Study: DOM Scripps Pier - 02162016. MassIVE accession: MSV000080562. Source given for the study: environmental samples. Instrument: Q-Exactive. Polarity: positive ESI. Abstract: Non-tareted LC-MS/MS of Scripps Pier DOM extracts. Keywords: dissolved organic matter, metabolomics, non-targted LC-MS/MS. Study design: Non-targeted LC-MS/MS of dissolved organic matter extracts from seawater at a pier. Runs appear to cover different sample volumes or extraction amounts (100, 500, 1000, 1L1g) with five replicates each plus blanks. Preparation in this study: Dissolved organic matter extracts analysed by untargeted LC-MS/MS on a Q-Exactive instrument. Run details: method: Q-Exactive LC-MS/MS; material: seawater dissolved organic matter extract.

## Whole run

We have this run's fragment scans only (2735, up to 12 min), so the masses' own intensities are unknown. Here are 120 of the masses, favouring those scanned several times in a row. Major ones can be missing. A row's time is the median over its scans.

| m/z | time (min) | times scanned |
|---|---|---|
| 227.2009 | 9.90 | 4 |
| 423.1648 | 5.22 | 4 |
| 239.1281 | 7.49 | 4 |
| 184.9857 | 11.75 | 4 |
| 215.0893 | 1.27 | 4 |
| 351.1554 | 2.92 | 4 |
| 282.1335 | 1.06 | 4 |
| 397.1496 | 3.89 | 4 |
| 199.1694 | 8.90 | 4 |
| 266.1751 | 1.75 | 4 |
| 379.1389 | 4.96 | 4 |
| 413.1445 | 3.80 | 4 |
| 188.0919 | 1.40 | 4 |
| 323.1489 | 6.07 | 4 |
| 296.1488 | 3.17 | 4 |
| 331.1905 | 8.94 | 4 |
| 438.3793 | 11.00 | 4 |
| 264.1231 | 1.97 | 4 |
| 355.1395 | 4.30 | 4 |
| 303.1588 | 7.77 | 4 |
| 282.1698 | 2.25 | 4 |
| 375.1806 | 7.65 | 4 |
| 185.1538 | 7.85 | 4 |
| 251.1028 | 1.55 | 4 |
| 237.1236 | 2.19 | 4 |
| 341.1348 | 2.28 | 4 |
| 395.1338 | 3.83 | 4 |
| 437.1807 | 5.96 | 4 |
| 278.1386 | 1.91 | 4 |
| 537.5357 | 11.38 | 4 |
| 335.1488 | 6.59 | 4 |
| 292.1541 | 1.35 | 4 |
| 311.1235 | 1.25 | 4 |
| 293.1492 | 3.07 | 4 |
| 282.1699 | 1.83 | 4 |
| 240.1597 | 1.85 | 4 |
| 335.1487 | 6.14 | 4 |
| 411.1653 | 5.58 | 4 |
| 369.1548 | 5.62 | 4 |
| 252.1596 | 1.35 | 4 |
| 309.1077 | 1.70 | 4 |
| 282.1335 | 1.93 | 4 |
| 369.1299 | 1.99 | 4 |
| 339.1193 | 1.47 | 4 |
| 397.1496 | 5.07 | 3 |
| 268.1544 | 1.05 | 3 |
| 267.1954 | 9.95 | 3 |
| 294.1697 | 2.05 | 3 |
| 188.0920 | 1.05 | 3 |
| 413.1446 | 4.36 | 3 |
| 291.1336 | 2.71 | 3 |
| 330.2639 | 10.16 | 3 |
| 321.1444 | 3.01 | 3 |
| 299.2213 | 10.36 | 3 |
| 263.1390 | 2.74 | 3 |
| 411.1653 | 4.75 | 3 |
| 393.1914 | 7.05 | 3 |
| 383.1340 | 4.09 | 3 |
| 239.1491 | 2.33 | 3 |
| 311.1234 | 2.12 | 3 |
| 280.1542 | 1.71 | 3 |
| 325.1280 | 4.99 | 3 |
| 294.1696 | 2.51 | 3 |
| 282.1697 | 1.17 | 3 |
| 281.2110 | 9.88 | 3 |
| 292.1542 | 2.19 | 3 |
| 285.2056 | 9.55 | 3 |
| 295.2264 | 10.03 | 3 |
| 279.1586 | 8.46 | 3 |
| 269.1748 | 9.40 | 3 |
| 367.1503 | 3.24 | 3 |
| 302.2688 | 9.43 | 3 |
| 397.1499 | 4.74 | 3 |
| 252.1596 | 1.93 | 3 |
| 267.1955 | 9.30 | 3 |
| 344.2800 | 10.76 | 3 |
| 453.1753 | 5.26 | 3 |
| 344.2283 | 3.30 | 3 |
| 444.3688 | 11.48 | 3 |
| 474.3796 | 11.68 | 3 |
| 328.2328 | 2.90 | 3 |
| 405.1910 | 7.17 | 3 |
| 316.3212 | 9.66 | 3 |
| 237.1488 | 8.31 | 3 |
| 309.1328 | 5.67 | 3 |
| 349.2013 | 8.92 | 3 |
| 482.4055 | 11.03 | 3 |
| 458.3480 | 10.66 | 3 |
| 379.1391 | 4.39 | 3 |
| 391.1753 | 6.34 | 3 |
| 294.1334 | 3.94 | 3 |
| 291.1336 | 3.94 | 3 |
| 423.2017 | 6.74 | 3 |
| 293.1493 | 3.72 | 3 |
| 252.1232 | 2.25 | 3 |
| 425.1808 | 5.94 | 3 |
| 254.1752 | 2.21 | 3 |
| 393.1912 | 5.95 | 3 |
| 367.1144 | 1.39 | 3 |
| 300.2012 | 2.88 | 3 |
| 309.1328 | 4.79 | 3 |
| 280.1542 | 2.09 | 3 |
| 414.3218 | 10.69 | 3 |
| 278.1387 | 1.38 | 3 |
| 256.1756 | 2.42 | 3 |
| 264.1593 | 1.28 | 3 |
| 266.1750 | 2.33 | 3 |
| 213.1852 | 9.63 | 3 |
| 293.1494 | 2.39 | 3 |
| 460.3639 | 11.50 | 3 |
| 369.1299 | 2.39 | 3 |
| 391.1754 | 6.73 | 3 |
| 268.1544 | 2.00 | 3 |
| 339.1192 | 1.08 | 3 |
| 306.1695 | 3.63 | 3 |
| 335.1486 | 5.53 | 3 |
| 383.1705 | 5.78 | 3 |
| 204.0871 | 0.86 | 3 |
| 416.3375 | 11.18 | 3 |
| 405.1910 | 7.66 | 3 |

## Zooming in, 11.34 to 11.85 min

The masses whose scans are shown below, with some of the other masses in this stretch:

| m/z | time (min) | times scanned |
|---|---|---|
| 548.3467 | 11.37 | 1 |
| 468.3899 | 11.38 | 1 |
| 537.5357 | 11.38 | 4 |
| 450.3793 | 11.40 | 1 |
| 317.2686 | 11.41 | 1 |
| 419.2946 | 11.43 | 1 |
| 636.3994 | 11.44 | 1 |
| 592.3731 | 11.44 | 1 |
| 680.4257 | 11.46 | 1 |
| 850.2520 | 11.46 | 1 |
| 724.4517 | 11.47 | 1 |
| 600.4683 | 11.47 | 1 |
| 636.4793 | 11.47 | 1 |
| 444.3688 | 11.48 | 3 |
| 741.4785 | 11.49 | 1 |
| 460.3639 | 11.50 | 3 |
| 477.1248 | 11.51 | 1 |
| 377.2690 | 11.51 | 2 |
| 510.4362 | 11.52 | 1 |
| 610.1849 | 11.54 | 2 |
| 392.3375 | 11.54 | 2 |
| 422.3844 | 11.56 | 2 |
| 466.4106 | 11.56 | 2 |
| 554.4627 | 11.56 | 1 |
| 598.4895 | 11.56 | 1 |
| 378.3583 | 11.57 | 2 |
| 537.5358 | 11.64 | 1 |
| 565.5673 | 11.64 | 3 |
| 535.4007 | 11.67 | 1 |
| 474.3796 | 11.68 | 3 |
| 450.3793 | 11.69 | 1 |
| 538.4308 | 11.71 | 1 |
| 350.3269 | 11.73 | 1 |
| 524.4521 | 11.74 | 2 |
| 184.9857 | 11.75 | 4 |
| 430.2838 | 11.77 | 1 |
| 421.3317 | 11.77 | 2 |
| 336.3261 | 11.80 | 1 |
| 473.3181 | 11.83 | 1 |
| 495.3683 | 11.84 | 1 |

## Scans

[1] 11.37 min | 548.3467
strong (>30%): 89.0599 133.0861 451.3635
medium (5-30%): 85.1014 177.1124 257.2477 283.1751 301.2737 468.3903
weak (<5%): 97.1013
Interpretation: [M+NH4]+ of C24H50O10S; a weak lead is CCCCCCCCCCCCOCCOCCOCCOCCOCCOCCOS(=O)(=O)O or something close to it. Likely class: Organic sulfuric acids and derivatives.
Fragment ions:
85.1014 = C6H13+
89.0599 = C4H9O2+
97.1013 = C7H13+
133.0861 = C6H13O3+
177.1124 = C8H17O4+
257.2477 = C16H33O2+
283.1751 = C12H27O7+
301.2737 = C18H37O3+
451.3635 = C24H51O7+

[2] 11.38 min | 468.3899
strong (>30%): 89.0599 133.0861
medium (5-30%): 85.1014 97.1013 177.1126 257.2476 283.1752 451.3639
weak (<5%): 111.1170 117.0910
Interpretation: Likely formula C24H50O7 ([M+NH4]+, ion C24H54NO7+). Likely class: Organooxygen compounds.
Chance of each structure for C24H50O7 [M+NH4]+:
Hexaethylene glycol monododecyl ether, CCCCCCCCCCCCOCCOCCOCCOCCOCCOCCO, p=0.20
CCCCCCCCCCC(C)OCCOCCOCCOCCOCCOCCO (in silico), p=0.05
not listed, p=0.75
Fragment ions:
85.1014 = C6H13+
97.1013 = C7H13+
257.2476 = C16H33O2+
283.1752 = C12H27O7+
451.3639 = C24H51O7+

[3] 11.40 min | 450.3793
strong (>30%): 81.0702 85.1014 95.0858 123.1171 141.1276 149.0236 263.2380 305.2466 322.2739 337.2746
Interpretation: Likely formula C24H48O6 ([M+NH4]+, ion C24H52NO6+). A better scan would help confirm this.
Chance of each structure for C24H48O6 [M+NH4]+:
2-[2-[2-(2-hydroxyethoxy)ethoxy]ethoxy]ethyl hexadecanoate, CCCCCCCCCCCCCCCC(=O)OCCOCCOCCOCCO, p=0.45
not listed, p=0.55
Fragment ions:
81.0702 = C6H9+
85.1014 = C6H13+
95.0858 = C7H11+
123.1171 = C9H15+
141.1276 = C9H17O+
337.2746 = C21H37O3+

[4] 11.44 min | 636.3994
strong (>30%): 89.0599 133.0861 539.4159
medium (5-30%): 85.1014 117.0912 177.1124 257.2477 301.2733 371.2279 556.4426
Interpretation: Likely CCCCCCCCCCCCOCCOCCOCCOCCOCCOCCOCCOCCOS(=O)(=O)O or a close isomer (C28H58O12S, [M+NH4]+). Likely class: Organic sulfuric acids and derivatives.
Fragment ions:
85.1014 = C6H13+
89.0599 = C4H9O2+
117.0912 = C6H13O2+
133.0861 = C6H13O3+
177.1124 = C8H17O4+
257.2477 = C16H33O2+
301.2733 = C18H37O3+
371.2279 = C16H35O9+
539.4159 = C28H59O9+

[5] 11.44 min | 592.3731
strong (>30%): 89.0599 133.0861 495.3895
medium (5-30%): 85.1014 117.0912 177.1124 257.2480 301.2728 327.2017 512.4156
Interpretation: [M+NH4]+ of C26H54O11S; a weak lead is CCCCCCCCCCCCOCCOCCOCCOCCOCCOCCOCCOS(=O)(=O)O or something close to it. Likely class: Organic sulfuric acids and derivatives.
Fragment ions:
85.1014 = C6H13+
89.0599 = C4H9O2+
117.0912 = C6H13O2+
133.0861 = C6H13O3+
177.1124 = C8H17O4+
257.2480 = C16H33O2+
327.2017 = C14H31O8+
495.3895 = C26H55O8+

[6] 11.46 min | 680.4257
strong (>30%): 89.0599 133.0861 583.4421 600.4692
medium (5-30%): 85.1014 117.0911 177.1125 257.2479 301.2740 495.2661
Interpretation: [M+NH4]+ of C30H62O13S; a weak lead is CCCCCCCCCCCCOCCOCCOCCOCCOCCOCCOCCOCCOCCOS(=O)(=O)O or something close to it. Likely class: Organic sulfuric acids and derivatives.
Fragment ions:
85.1014 = C6H13+
89.0599 = C4H9O2+
117.0911 = C6H13O2+
133.0861 = C6H13O3+
177.1125 = C8H17O4+
257.2479 = C16H33O2+
301.2740 = C18H37O3+
583.4421 = C30H63O10+

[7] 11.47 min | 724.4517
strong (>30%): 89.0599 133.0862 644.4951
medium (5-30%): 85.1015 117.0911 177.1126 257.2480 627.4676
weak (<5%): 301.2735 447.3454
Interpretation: [M+NH4]+ of C32H66O14S; a weak lead is CCCCCCCCCCCCOCCOCCOCCOCCOCCOCCOCCOCCOCCOCCOS(=O)(=O)O or something close to it. Likely class: Organic sulfuric acids and derivatives.
Fragment ions:
85.1015 = C6H13+
89.0599 = C4H9O2+
117.0911 = C6H13O2+
133.0862 = C6H13O3+
177.1126 = C8H17O4+
257.2480 = C16H33O2+
301.2735 = C18H37O3+
627.4676 = C32H67O11+

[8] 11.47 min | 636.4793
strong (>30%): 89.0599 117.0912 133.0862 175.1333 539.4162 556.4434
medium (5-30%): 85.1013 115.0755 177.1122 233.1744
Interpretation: Fragments with one fitting formula: 133.0862 C6H13O3+, 117.0912 C6H13O2+, 115.0755 C6H11O2+, 89.0599 C4H9O2+, 85.1013 C6H13+. Commonly read as 133.0862 (polyethylene glycol unit), 89.0599 (polyethylene glycol unit), though other structures fit. No confident formula. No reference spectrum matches.

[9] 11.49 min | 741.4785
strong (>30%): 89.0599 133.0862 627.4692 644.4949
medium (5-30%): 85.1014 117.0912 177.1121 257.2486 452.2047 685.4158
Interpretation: Best ion formula, uncertain: C32H73N2O14S+. This ion alone may not settle the call.
Fragment ions:
85.1014 = C6H13+
89.0599 = C4H9O2+
117.0912 = C6H13O2+
133.0862 = C6H13O3+
177.1121 = C8H17O4+
257.2486 = C16H33O2+

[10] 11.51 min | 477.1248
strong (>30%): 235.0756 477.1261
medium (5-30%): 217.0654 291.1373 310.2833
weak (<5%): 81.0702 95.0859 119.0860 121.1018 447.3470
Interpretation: Ranked ion formulas (unconfirmed): C30H22O4P+ 0.72. The first would be C30H21O4P as [M+H]+. If C30H22O4P+: assigned ions: 217.0654 C16H9O+, 119.0860 C9H11+, 81.0702 C6H9+. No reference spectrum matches.

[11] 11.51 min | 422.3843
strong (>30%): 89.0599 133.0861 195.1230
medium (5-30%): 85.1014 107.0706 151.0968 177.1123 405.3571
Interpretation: [M+NH4]+ of C23H48O5; a weak lead is 2-[2-[2-(2-pentadecoxyethoxy)ethoxy]ethoxy]ethanol, CCCCCCCCCCCCCCCOCCOCCOCCOCCO or something close to it. Likely class: Organooxygen compounds.
Fragment ions:
85.1014 = C6H13+
107.0706 = C4H11O3+
151.0968 = C6H15O4+
195.1230 = C8H19O5+
405.3571 = C23H49O5+

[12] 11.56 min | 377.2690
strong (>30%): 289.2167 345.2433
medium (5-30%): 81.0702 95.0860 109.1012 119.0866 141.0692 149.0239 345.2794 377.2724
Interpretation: Ion formula C23H37O4+; adduct and structure open.
Fragment ions:
81.0702 = C6H9+
95.0860 = C7H11+
109.1012 = C8H13+
119.0866 = C9H11+
141.0692 = C11H9+
149.0239 = C8H5O3+
289.2167 = C19H29O2+
345.2433 = C22H33O3+
377.2724 = C23H37O4+ precursor

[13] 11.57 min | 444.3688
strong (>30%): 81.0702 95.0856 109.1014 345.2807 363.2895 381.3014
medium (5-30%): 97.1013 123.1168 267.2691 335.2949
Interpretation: Ion formula C25H50NO5+; adduct and structure open.
Fragment ions:
81.0702 = C6H9+
95.0856 = C7H11+
97.1013 = C7H13+
109.1014 = C8H13+
123.1168 = C9H15+
267.2691 = C18H35O+
335.2949 = C22H39O2+
345.2807 = C23H37O2+
363.2895 = C23H39O3+
381.3014 = C23H41O4+

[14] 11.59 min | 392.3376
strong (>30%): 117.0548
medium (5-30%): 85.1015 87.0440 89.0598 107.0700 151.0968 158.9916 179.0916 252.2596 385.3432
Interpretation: Best ion formula, uncertain: C21H46NO5+.
Fragment ions:
85.1015 = C6H13+
87.0440 = C4H7O2+
107.0700 = C4H11O3+
117.0548 = C5H9O3+
151.0968 = C6H15O4+
179.0916 = C7H15O5+

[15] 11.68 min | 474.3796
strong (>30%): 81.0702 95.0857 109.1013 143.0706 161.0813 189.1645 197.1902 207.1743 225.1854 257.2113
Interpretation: Likely formula C26H48O6 ([M+NH4]+, ion C26H52NO6+).
Fragment ions:
81.0702 = C6H9+
95.0857 = C7H11+
109.1013 = C8H13+
143.0706 = C7H11O3+
161.0813 = C7H13O4+
189.1645 = C14H21+
197.1902 = C13H25O+
207.1743 = C14H23O+
225.1854 = C14H25O2+
257.2113 = C15H29O3+

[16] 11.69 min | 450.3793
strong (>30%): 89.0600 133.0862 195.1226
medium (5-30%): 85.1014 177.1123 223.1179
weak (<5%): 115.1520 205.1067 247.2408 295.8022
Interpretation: Likely formula C24H48O6 ([M+NH4]+, ion C24H52NO6+).
Fragment ions:
85.1014 = C6H13+
195.1226 = C8H19O5+
223.1179 = C9H19O6+

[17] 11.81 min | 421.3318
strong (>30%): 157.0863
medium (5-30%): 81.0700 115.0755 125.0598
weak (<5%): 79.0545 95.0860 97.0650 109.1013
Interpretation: Ion formula C26H45O4+; adduct and structure open.
Fragment ions:
79.0545 = C6H7+
81.0700 = C6H9+
97.0650 = C6H9O+
115.0755 = C6H11O2+
125.0598 = C7H9O2+
157.0863 = C8H13O3+

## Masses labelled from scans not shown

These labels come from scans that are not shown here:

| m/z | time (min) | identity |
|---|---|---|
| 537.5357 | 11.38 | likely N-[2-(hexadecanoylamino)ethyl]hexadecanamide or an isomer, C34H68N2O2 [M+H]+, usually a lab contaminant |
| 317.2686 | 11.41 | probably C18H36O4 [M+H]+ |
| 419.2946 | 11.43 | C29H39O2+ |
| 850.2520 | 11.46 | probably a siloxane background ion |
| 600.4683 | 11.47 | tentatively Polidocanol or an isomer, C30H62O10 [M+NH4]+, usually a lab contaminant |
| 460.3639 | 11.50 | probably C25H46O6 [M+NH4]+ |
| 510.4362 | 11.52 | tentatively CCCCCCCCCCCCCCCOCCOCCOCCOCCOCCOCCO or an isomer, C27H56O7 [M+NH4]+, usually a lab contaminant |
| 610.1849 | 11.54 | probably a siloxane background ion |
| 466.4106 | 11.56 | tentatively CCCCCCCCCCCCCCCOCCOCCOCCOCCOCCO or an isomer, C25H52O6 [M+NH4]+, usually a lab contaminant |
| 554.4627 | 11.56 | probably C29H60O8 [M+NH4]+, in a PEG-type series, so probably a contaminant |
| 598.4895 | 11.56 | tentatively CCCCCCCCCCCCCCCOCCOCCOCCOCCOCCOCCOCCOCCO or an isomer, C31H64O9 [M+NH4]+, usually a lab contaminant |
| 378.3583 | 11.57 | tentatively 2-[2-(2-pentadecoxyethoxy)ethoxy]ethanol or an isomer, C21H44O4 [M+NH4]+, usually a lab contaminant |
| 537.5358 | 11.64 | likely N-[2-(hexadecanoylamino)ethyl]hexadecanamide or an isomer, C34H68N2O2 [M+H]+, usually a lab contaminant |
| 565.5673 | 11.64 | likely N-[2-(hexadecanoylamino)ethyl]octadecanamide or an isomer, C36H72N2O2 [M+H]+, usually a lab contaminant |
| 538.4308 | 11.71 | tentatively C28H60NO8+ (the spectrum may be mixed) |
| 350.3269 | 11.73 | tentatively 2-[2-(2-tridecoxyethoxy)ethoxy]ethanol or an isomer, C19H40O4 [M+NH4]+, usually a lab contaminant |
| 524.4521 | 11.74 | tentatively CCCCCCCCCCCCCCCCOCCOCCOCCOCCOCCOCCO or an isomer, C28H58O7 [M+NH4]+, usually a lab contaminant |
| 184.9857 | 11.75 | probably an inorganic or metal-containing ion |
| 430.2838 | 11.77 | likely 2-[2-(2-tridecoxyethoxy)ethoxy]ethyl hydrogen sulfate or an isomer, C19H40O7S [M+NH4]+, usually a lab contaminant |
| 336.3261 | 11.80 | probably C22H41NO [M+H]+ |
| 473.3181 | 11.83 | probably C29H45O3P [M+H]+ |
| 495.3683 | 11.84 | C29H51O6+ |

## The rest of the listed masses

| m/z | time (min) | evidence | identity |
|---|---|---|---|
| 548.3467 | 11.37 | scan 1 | tentatively CCCCCCCCCCCCOCCOCCOCCOCCOCCOCCOS(=O)(=O)O or an isomer, C24H50O10S [M+NH4]+, usually a lab contaminant |
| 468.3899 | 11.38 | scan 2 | probably C24H50O7 [M+NH4]+, in a PEG-type series, so probably a contaminant |
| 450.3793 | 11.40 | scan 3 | probably C24H48O6 [M+NH4]+ |
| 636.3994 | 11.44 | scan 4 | likely CCCCCCCCCCCCOCCOCCOCCOCCOCCOCCOCCOCCOS(=O)(=O)O or an isomer, C28H58O12S [M+NH4]+, usually a lab contaminant |
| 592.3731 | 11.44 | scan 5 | tentatively CCCCCCCCCCCCOCCOCCOCCOCCOCCOCCOCCOS(=O)(=O)O or an isomer, C26H54O11S [M+NH4]+, usually a lab contaminant |
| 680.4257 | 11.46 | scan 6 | tentatively CCCCCCCCCCCCOCCOCCOCCOCCOCCOCCOCCOCCOCCOS(=O)(=O)O or an isomer, C30H62O13S [M+NH4]+, usually a lab contaminant |
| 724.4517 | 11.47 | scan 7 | tentatively CCCCCCCCCCCCOCCOCCOCCOCCOCCOCCOCCOCCOCCOCCOS(=O)(=O)O or an isomer, C32H66O14S [M+NH4]+, usually a lab contaminant |
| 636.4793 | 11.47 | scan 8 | unassigned |
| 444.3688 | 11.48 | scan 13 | C25H50NO5+ |
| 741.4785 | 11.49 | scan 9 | tentatively C32H73N2O14S+ |
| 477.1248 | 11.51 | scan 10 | unassigned |
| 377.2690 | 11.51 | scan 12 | C23H37O4+ |
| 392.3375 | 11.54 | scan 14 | tentatively C21H46NO5+ |
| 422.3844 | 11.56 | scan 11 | tentatively 2-[2-[2-(2-pentadecoxyethoxy)ethoxy]ethoxy]ethanol or an isomer, C23H48O5 [M+NH4]+, usually a lab contaminant |
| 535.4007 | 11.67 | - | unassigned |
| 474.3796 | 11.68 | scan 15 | probably C26H48O6 [M+NH4]+ |
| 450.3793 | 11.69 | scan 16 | probably C24H48O6 [M+NH4]+ |
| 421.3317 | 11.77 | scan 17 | C26H45O4+ |